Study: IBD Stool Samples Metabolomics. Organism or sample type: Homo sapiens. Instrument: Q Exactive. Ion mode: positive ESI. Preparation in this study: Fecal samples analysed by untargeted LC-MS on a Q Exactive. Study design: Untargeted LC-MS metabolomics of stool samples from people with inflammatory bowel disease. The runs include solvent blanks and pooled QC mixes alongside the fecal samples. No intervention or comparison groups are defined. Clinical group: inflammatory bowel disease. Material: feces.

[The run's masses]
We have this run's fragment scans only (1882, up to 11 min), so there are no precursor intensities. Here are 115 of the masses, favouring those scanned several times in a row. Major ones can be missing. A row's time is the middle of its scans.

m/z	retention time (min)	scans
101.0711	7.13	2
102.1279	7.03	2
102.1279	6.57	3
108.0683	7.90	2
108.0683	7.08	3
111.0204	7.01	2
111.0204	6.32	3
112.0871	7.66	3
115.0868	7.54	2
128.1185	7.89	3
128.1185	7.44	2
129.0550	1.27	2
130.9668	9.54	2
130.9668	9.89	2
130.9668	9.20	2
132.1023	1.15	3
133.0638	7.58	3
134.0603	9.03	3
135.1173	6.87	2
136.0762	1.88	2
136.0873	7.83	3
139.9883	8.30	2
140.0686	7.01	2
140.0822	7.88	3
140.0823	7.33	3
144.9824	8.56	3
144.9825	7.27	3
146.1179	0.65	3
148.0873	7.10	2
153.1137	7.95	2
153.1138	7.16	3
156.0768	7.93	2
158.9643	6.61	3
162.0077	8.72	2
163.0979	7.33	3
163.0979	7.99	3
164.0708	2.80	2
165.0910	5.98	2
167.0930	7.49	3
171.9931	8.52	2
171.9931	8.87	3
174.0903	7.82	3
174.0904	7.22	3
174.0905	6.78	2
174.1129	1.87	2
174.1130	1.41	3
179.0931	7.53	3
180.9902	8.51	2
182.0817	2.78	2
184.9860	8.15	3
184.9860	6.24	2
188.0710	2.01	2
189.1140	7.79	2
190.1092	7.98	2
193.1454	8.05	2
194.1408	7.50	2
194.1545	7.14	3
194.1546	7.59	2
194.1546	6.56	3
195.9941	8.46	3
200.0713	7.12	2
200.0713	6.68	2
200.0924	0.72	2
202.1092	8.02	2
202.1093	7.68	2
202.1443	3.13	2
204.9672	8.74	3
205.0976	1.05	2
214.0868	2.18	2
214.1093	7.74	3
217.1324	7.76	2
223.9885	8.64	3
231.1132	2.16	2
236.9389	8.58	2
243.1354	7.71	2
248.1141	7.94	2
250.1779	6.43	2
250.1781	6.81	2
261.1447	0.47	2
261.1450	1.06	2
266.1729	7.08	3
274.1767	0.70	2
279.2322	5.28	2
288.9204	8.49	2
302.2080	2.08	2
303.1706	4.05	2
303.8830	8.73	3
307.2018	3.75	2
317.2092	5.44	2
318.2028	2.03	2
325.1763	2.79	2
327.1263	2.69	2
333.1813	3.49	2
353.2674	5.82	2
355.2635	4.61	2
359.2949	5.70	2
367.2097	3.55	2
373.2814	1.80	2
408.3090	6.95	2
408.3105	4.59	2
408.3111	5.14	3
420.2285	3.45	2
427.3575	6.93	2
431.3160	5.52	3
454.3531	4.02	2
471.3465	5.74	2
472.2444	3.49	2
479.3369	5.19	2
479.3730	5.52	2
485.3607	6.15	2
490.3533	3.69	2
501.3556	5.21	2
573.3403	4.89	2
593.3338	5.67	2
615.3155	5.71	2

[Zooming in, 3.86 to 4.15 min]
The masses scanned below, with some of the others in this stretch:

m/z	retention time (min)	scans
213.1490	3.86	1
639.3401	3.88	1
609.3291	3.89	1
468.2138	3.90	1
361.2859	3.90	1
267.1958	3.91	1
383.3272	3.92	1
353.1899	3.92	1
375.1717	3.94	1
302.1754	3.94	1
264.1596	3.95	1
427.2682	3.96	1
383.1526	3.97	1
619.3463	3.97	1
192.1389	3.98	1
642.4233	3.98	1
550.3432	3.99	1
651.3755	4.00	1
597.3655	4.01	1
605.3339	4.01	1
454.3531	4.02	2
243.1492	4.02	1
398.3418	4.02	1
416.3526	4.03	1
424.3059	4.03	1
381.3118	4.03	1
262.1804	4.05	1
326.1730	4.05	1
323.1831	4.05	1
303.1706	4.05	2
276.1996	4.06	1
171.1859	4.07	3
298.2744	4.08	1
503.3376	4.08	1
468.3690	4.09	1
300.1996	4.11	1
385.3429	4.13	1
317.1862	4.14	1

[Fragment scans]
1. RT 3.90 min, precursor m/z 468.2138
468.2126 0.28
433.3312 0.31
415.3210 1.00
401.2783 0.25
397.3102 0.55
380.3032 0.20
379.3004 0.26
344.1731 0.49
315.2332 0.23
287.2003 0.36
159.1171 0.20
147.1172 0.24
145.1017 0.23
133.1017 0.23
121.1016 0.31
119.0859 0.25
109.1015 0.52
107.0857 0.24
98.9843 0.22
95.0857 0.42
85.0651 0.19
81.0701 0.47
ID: Likely formula C25H29N3O6 ([M+H]+, ion C25H30N3O6+). Likely class: Tetrapyrroles and derivatives. A better scan would help confirm this.
Assigned peaks:
m/z 468.2126 C25H30N3O6+ precursor
m/z 344.1731 C19H24N2O4+•
m/z 287.2003 C19H27O2+
m/z 159.1171 C12H15+
m/z 147.1172 C11H15+
m/z 145.1017 C11H13+
m/z 133.1017 C10H13+
m/z 121.1016 C9H13+
m/z 119.0859 C9H11+
m/z 109.1015 C8H13+
m/z 107.0857 C8H11+
m/z 95.0857 C7H11+
m/z 85.0651 C5H9O+
m/z 81.0701 C6H9+

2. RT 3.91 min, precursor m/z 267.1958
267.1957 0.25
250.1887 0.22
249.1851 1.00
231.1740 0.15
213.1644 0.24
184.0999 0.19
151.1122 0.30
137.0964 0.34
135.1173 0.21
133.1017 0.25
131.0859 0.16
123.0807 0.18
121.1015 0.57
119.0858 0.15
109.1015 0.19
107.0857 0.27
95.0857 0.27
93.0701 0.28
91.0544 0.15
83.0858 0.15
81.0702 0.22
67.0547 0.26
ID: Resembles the [M+H-2H2O]+ spectrum of FA 18:2;O3 (m/z 293.2111); the precursor differs by -C2H2. Ion formula C16H27O3+. The scaffold is a hypothesis.
Assigned peaks:
m/z 267.1957 C16H27O3+ precursor
m/z 249.1851 C16H25O2+ (loss of H2O)
m/z 231.1740 C16H23O+ (loss of 2 H2O)
m/z 213.1644 C16H21+ (loss of 3 H2O)
m/z 151.1122 C10H15O+
m/z 137.0964 C9H13O+
m/z 135.1173 C10H15+
m/z 133.1017 C10H13+
m/z 131.0859 C10H11+
m/z 123.0807 C8H11O+
m/z 121.1015 C9H13+
m/z 119.0858 C9H11+
m/z 109.1015 C8H13+
m/z 107.0857 C8H11+
m/z 95.0857 C7H11+
m/z 93.0701 C7H9+
m/z 91.0544 C7H7+
m/z 83.0858 C6H11+
m/z 81.0702 C6H9+
m/z 67.0547 C5H7+

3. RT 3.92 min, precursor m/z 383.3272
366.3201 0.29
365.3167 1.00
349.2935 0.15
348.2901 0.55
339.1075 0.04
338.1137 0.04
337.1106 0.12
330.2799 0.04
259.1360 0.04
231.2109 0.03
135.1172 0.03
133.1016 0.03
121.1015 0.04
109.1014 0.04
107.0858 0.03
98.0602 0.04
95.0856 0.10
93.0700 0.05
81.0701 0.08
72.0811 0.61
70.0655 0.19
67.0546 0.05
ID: Likely formula C22H42N2O3 ([M+H]+, ion C22H43N2O3+).
Assigned peaks:
m/z 365.3167 C22H41N2O2+ (loss of H2O)
m/z 348.2901 C22H38NO2+ (loss of H2O + NH3)
m/z 121.1015 C9H13+
m/z 109.1014 C8H13+
m/z 95.0856 C7H11+
m/z 93.0700 C7H9+
m/z 81.0701 C6H9+
m/z 72.0811 C4H10N+
m/z 70.0655 C4H8N+
m/z 67.0546 C5H7+

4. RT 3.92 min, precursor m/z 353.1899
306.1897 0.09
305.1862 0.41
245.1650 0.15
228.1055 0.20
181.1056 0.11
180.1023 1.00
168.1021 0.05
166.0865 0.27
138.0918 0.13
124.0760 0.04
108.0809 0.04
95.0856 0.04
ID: Losses from the precursor: CH4S to 305.1862. Candidate ion formulas, none certain: C18H29N2O3S+ 0.59. If right, neutral C18H28N2O3S, [M+H]+. Under C18H29N2O3S+: fragment formulas: 305.1862 C17H25N2O3+, 245.1650 C15H21N2O+, 228.1055 C11H18NO2S+, 180.1023 C10H14NO2+, 168.1021 C9H14NO2+, 166.0865 C9H12NO2+, 138.0918 C8H12NO+, 108.0809 C7H10N+. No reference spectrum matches.

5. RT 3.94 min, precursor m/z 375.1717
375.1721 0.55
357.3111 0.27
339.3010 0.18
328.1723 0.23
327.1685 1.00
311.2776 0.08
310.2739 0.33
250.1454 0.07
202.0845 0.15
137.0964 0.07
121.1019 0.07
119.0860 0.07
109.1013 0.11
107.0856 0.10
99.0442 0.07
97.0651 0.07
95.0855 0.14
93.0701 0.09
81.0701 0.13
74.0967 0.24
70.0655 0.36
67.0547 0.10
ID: Losses from the precursor: CH4S to 327.1685. Low-mass fragments fit 137.0964 C9H13O+, 121.1019 C9H13+, 119.0860 C9H11+, 109.1013 C8H13+, 107.0856 C8H11+, 99.0442 C5H7O2+, 97.0651 C6H9O+, 95.0855 C7H11+, 93.0701 C7H9+, 81.0701 C6H9+, 74.0967 C4H12N+, 70.0655 C4H8N+, 67.0547 C5H7+. Formula: undetermined. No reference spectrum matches.

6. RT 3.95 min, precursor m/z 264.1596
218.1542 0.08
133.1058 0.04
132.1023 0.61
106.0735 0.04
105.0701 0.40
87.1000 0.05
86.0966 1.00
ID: Likely formula C15H21NO3 ([M+H]+, ion C15H22NO3+). Likely class: Carboxylic acids and derivatives.
Assigned peaks:
m/z 218.1542 C14H20NO+ (loss of CH2O2)
m/z 132.1023 C6H14NO2+
m/z 105.0701 C8H9+
m/z 86.0966 C5H12N+

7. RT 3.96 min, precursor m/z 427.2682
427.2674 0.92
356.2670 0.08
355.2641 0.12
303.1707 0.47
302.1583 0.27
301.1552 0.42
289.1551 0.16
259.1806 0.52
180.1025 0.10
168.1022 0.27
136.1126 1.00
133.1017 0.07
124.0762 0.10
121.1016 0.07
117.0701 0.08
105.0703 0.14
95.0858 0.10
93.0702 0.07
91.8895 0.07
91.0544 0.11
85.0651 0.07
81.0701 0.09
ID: Low-mass fragments fit 136.1126 C9H14N+, 133.1017 C10H13+, 124.0762 C7H10NO+, 121.1016 C9H13+, 117.0701 C9H9+, 105.0703 C8H9+, 95.0858 C7H11+, 93.0702 C7H9+, 91.0544 C7H7+, 85.0651 C5H9O+, 81.0701 C6H9+. Formula: undetermined. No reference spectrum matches.

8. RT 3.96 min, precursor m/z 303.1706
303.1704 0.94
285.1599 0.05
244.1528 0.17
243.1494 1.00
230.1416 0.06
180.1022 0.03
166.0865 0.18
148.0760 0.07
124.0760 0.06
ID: Ion formula C17H23N2O3+; adduct and structure open. Likely class: Tetrapyrroles and derivatives.
Assigned peaks:
m/z 303.1704 C17H23N2O3+ precursor
m/z 285.1599 C17H21N2O2+ (loss of H2O)
m/z 243.1494 C15H19N2O+ (loss of C2H4O2)
m/z 166.0865 C9H12NO2+
m/z 148.0760 C9H10NO+
m/z 124.0760 C7H10NO+

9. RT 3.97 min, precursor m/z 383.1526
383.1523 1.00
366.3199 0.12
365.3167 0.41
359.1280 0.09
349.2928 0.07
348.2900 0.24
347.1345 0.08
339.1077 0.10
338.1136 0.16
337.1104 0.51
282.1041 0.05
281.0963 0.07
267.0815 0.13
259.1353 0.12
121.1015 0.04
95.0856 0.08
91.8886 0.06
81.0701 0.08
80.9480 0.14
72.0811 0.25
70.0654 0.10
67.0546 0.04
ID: Likely formula C22H23ClN2O2 ([M+H]+, ion C22H24ClN2O2+).

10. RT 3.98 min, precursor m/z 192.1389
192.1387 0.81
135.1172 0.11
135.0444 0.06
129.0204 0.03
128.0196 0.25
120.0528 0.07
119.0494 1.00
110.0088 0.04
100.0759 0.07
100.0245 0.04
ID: Ion formula C12H18NO+; adduct and structure open. Likely class: Benzene and substituted derivatives.
Assigned peaks:
m/z 192.1387 C12H18NO+ precursor
m/z 135.1172 C10H15+ (loss of C2H3NO)
m/z 119.0494 C8H7O+ (loss of C4H11N)
m/z 100.0759 C5H10NO+ (loss of C7H8)

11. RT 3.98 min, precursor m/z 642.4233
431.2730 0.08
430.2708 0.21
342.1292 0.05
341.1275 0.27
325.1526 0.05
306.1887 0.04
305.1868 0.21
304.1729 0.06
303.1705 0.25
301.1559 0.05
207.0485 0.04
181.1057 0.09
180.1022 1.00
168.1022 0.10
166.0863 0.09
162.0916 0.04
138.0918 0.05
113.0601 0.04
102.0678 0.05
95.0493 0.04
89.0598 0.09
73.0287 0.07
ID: Low-mass fragments fit 138.0918 C8H12NO+, 89.0598 C4H9O2+, 73.0287 C3H5O2+. Formula: undetermined. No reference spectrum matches.

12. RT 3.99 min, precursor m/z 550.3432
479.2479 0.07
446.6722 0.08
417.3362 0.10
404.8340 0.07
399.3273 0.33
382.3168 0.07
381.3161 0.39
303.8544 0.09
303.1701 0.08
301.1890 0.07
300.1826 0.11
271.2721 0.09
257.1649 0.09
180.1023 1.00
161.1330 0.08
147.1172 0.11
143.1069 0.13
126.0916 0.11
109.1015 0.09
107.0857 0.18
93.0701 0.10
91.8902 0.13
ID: Low-mass fragments fit 161.1330 C12H17+, 147.1172 C11H15+, 143.1069 C8H15O2+, 126.0916 C7H12NO+, 109.1015 C8H13+, 107.0857 C8H11+, 93.0701 C7H9+. Formula: undetermined. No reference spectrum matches.

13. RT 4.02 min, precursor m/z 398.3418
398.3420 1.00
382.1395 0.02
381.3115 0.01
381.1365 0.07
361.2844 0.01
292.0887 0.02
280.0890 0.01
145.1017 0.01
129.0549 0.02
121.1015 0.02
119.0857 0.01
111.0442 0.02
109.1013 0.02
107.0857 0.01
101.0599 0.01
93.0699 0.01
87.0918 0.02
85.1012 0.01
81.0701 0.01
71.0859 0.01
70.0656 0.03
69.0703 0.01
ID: Best ion formula, uncertain: C27H44NO+. A better scan would help confirm this.

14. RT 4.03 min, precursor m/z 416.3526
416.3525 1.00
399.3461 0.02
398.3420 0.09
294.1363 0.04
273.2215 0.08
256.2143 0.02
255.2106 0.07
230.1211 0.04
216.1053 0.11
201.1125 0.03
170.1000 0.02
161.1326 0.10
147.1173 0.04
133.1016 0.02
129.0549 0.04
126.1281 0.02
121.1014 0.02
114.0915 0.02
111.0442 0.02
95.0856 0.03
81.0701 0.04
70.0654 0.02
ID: [M+H]+ of C27H45NO2; best candidate, uncertain: Tomatidine, CC1CCC2(NC1)OC1CC3C4CCC5CC(O)CCC5(C)C4CCC3(C)C1C2C. Likely class: Steroids and steroid derivatives.
Chance of each structure for C27H45NO2 [M+H]+:
Tomatidine, CC1CCC2(NC1)OC1CC3C4CCC5CC(O)CCC5(C)C4CCC3(C)C1C2C, p=0.65
CC1=C(CCC(C)CN)OC2CC3C4CCC5CC(O)CCC5(C)C4CCC3(C)C12, p=0.04
COC1CCC2C(CCC3C2CCC2(C)C3CC3OC4(CCC(C)CN4)C(C)C32)C1, p=0.03
not listed, p=0.28
Assigned peaks:
m/z 416.3525 C27H46NO2+ precursor
m/z 398.3420 C27H44NO+ (loss of H2O)
m/z 273.2215 C19H29O+
m/z 255.2106 C19H27+
m/z 161.1326 C12H17+
m/z 147.1173 C11H15+
m/z 133.1016 C10H13+
m/z 126.1281 C8H16N+
m/z 121.1014 C9H13+
m/z 114.0915 C6H12NO+
m/z 111.0442 C6H7O2+
m/z 95.0856 C7H11+
m/z 81.0701 C6H9+
m/z 70.0654 C4H8N+

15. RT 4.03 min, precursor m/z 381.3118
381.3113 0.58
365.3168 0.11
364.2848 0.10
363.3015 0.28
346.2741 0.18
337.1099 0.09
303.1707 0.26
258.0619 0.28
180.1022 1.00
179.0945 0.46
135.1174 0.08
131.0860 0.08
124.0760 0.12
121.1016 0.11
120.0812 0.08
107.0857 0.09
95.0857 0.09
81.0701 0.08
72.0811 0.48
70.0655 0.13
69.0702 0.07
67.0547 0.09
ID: Ion formula C22H41N2O3+; adduct and structure open.
Assigned peaks:
m/z 381.3113 C22H41N2O3+ precursor
m/z 364.2848 C22H38NO3+ (loss of NH3)
m/z 363.3015 C22H39N2O2+ (loss of H2O)
m/z 346.2741 C22H36NO2+ (loss of H2O + NH3)
m/z 180.1022 C10H14NO2+
m/z 179.0945 C10H13NO2+•
m/z 135.1174 C10H15+
m/z 131.0860 C10H11+
m/z 124.0760 C7H10NO+
m/z 121.1016 C9H13+
m/z 120.0812 C8H10N+
m/z 107.0857 C8H11+
m/z 95.0857 C7H11+
m/z 81.0701 C6H9+
m/z 72.0811 C4H10N+
m/z 70.0655 C4H8N+
m/z 69.0702 C5H9+
m/z 67.0547 C5H7+

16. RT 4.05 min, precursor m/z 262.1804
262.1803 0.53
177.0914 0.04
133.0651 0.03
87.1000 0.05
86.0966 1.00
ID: Ion formula C16H24NO2+; adduct and structure open.
Assigned peaks:
m/z 262.1803 C16H24NO2+ precursor
m/z 177.0914 C11H13O2+ (loss of C5H11N)
m/z 86.0966 C5H12N+

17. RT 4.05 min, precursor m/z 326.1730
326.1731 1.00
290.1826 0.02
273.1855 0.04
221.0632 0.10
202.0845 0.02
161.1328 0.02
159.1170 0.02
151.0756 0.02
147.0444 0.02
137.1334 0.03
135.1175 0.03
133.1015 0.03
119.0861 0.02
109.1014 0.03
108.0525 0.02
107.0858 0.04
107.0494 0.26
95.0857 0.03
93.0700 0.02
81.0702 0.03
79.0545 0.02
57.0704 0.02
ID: Best ion formula, uncertain: C18H25NNaO3+.
Assigned peaks:
m/z 326.1731 C18H25NNaO3+ precursor
m/z 273.1855 C18H25O2+ (loss of NNaO)
m/z 202.0845 C10H13NNaO2+
m/z 161.1328 C12H17+
m/z 159.1170 C12H15+
m/z 151.0756 C9H11O2+
m/z 147.0444 C9H7O2+
m/z 137.1334 C10H17+
m/z 135.1175 C10H15+
m/z 133.1015 C10H13+
m/z 119.0861 C9H11+
m/z 109.1014 C8H13+
m/z 107.0858 C8H11+
m/z 107.0494 C7H7O+
m/z 95.0857 C7H11+
m/z 93.0700 C7H9+
m/z 81.0702 C6H9+
m/z 79.0545 C6H7+
m/z 57.0704 C4H9+

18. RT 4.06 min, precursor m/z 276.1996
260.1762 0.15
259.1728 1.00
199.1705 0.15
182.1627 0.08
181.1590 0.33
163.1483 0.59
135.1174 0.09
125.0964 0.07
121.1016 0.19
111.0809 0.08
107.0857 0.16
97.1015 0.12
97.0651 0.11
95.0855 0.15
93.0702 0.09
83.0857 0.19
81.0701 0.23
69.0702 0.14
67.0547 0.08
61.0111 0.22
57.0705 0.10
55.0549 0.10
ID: Losses from the precursor: NH3 to 259.1728. Candidate ion formulas, none certain: C14H30NO2S+ 0.86. If right, neutral C14H29NO2S, [M+H]+. Under C14H30NO2S+: fragments: 259.1728 C14H27O2S+, 199.1705 C12H23O2+, 181.1590 C12H21O+, 163.1483 C12H19+, 135.1174 C10H15+, 125.0964 C8H13O+, 121.1016 C9H13+, 111.0809 C7H11O+, 107.0857 C8H11+, 97.1015 C7H13+, 97.0651 C6H9O+, 95.0855 C7H11+, 93.0702 C7H9+, 83.0857 C6H11+, 81.0701 C6H9+, 69.0702 C5H9+, 67.0547 C5H7+, 61.0111 C2H5S+, 57.0705 C4H9+, 55.0549 C4H7+. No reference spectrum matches.

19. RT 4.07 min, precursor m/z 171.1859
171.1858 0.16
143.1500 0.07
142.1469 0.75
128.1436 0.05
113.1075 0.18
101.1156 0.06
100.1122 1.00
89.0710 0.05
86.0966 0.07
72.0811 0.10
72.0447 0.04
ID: Likely formula C10H22N2 ([M+H]+, ion C10H23N2+).
Chance of each structure for C10H22N2 [M+H]+:
N,N,N',N'-tetraethylethene-1,2-diamine, CCN(C=CN(CC)CC)CC, p=0.17
not listed, p=0.83
Assigned peaks:
m/z 171.1858 C10H23N2+ precursor
m/z 128.1436 C8H18N+ (loss of C2H5N)
m/z 113.1075 C6H13N2+ (loss of C4H10)
m/z 100.1122 C6H14N+ (loss of C4H9N)
m/z 86.0966 C5H12N+ (loss of C5H11N)
m/z 72.0811 C4H10N+ (loss of C6H13N)

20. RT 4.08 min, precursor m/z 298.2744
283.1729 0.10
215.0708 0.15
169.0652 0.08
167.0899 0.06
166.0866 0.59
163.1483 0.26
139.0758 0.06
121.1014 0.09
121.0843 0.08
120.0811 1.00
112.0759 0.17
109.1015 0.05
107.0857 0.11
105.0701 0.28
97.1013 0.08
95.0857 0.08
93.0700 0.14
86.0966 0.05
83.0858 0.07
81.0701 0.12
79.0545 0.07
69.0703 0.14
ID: Best ion formula, uncertain: C18H36NO2+.
Assigned peaks:
m/z 163.1483 C12H19+
m/z 139.0758 C8H11O2+
m/z 121.1014 C9H13+
m/z 120.0811 C8H10N+
m/z 112.0759 C6H10NO+
m/z 109.1015 C8H13+
m/z 107.0857 C8H11+
m/z 105.0701 C8H9+
m/z 97.1013 C7H13+
m/z 95.0857 C7H11+
m/z 93.0700 C7H9+
m/z 86.0966 C5H12N+
m/z 83.0858 C6H11+
m/z 81.0701 C6H9+
m/z 79.0545 C6H7+
m/z 69.0703 C5H9+

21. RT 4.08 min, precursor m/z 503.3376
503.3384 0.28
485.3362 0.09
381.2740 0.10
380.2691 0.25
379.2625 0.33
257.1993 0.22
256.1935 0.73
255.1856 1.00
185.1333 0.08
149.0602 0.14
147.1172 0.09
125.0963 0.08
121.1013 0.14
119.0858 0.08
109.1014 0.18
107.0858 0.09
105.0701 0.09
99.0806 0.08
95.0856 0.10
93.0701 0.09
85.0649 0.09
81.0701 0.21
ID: Low-mass fragments fit 147.1172 C11H15+, 125.0963 C8H13O+, 121.1013 C9H13+, 119.0858 C9H11+, 109.1014 C8H13+, 107.0858 C8H11+, 105.0701 C8H9+, 99.0806 C6H11O+, 95.0856 C7H11+, 93.0701 C7H9+, 85.0649 C5H9O+, 81.0701 C6H9+. Formula: undetermined. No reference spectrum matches.

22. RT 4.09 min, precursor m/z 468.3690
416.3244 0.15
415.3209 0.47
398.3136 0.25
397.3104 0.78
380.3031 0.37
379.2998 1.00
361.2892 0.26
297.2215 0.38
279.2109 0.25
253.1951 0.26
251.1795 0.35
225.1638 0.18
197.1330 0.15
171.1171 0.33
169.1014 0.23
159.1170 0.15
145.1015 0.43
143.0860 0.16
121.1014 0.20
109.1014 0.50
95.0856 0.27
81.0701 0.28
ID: Likely formula C27H46O5 ([M+NH4]+, ion C27H50NO5+). Likely class: Steroids and steroid derivatives.
Assigned peaks:
m/z 415.3209 C27H43O3+ (loss of 2 H2O + NH3)
m/z 397.3104 C27H41O2+
m/z 379.2998 C27H39O+
m/z 253.1951 C19H25+
m/z 251.1795 C19H23+
m/z 225.1638 C17H21+
m/z 197.1330 C15H17+
m/z 171.1171 C13H15+
m/z 169.1014 C13H13+
m/z 159.1170 C12H15+
m/z 145.1015 C11H13+
m/z 143.0860 C11H11+
m/z 121.1014 C9H13+
m/z 109.1014 C8H13+
m/z 95.0856 C7H11+
m/z 81.0701 C6H9+

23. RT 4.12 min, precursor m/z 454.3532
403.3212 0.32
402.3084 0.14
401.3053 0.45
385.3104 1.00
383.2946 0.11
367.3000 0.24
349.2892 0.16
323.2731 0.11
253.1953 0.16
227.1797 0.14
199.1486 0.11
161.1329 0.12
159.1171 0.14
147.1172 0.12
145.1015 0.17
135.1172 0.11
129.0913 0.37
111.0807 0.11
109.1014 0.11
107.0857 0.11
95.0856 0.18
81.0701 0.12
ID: Best ion formula, uncertain: C26H48NO5+.
Assigned peaks:
m/z 401.3053 C26H41O3+ (loss of 2 H2O + NH3)
m/z 383.2946 C26H39O2+
m/z 323.2731 C24H35+
m/z 227.1797 C17H23+
m/z 199.1486 C15H19+
m/z 161.1329 C12H17+
m/z 159.1171 C12H15+
m/z 147.1172 C11H15+
m/z 145.1015 C11H13+
m/z 135.1172 C10H15+
m/z 129.0913 C7H13O2+
m/z 111.0807 C7H11O+
m/z 109.1014 C8H13+
m/z 107.0857 C8H11+
m/z 95.0856 C7H11+
m/z 81.0701 C6H9+

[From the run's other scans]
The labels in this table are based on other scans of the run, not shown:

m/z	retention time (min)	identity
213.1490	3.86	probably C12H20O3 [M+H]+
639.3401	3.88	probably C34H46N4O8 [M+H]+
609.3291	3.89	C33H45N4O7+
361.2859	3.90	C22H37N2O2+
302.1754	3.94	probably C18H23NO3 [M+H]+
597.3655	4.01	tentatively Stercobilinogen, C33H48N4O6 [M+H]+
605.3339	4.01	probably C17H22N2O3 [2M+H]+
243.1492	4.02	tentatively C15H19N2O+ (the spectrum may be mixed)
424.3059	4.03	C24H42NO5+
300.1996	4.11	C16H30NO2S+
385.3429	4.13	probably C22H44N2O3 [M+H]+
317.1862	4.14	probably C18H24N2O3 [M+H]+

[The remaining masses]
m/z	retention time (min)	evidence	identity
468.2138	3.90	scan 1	probably C25H29N3O6 [M+H]+
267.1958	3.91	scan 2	C16H27O3+
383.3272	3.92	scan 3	probably C22H42N2O3 [M+H]+
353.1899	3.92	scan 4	unknown
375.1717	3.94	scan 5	unknown
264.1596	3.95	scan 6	probably C15H21NO3 [M+H]+
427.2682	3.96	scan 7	unknown
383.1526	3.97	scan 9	probably C22H23ClN2O2 [M+H]+
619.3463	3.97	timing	probably [M+Na]+ of the molecule that gives 597.3655 (tentatively Stercobilinogen)
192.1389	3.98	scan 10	C12H18NO+
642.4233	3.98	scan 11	unknown
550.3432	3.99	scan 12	unknown
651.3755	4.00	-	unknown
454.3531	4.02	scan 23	tentatively C26H48NO5+
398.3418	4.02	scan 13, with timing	probably [M+H-H2O]+ of the molecule that gives 416.3526 (tentatively Tomatidine)
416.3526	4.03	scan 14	tentatively Tomatidine, C27H45NO2 [M+H]+
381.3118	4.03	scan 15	C22H41N2O3+
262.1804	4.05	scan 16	C16H24NO2+
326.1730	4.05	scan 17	tentatively C18H25NNaO3+
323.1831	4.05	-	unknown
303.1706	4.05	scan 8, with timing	probably [M+H]+ of the molecule that gives 605.3339 (C17H22N2O3)
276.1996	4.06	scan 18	unknown
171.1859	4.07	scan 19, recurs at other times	probably C10H22N2 [M+H]+ (perhaps background, or a peak's tail)
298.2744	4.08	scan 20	tentatively C18H36NO2+
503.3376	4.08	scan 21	unknown
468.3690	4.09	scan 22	probably C27H46O5 [M+NH4]+

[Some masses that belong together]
- At 4.01 min, 2 masses probably come from one molecule, tentatively Stercobilinogen (C33H48N4O6): 597.3655 [M+H]+ and 619.3463 [M+Na]+.
- At 4.01 min, 2 masses probably come from one molecule, C17H22N2O3: 605.3339 [2M+H]+ and 303.1706 [M+H]+.
- At 4.03 min, 2 masses probably come from one molecule, tentatively Tomatidine (C27H45NO2): 416.3526 [M+H]+ and 398.3418 [M+H-H2O]+.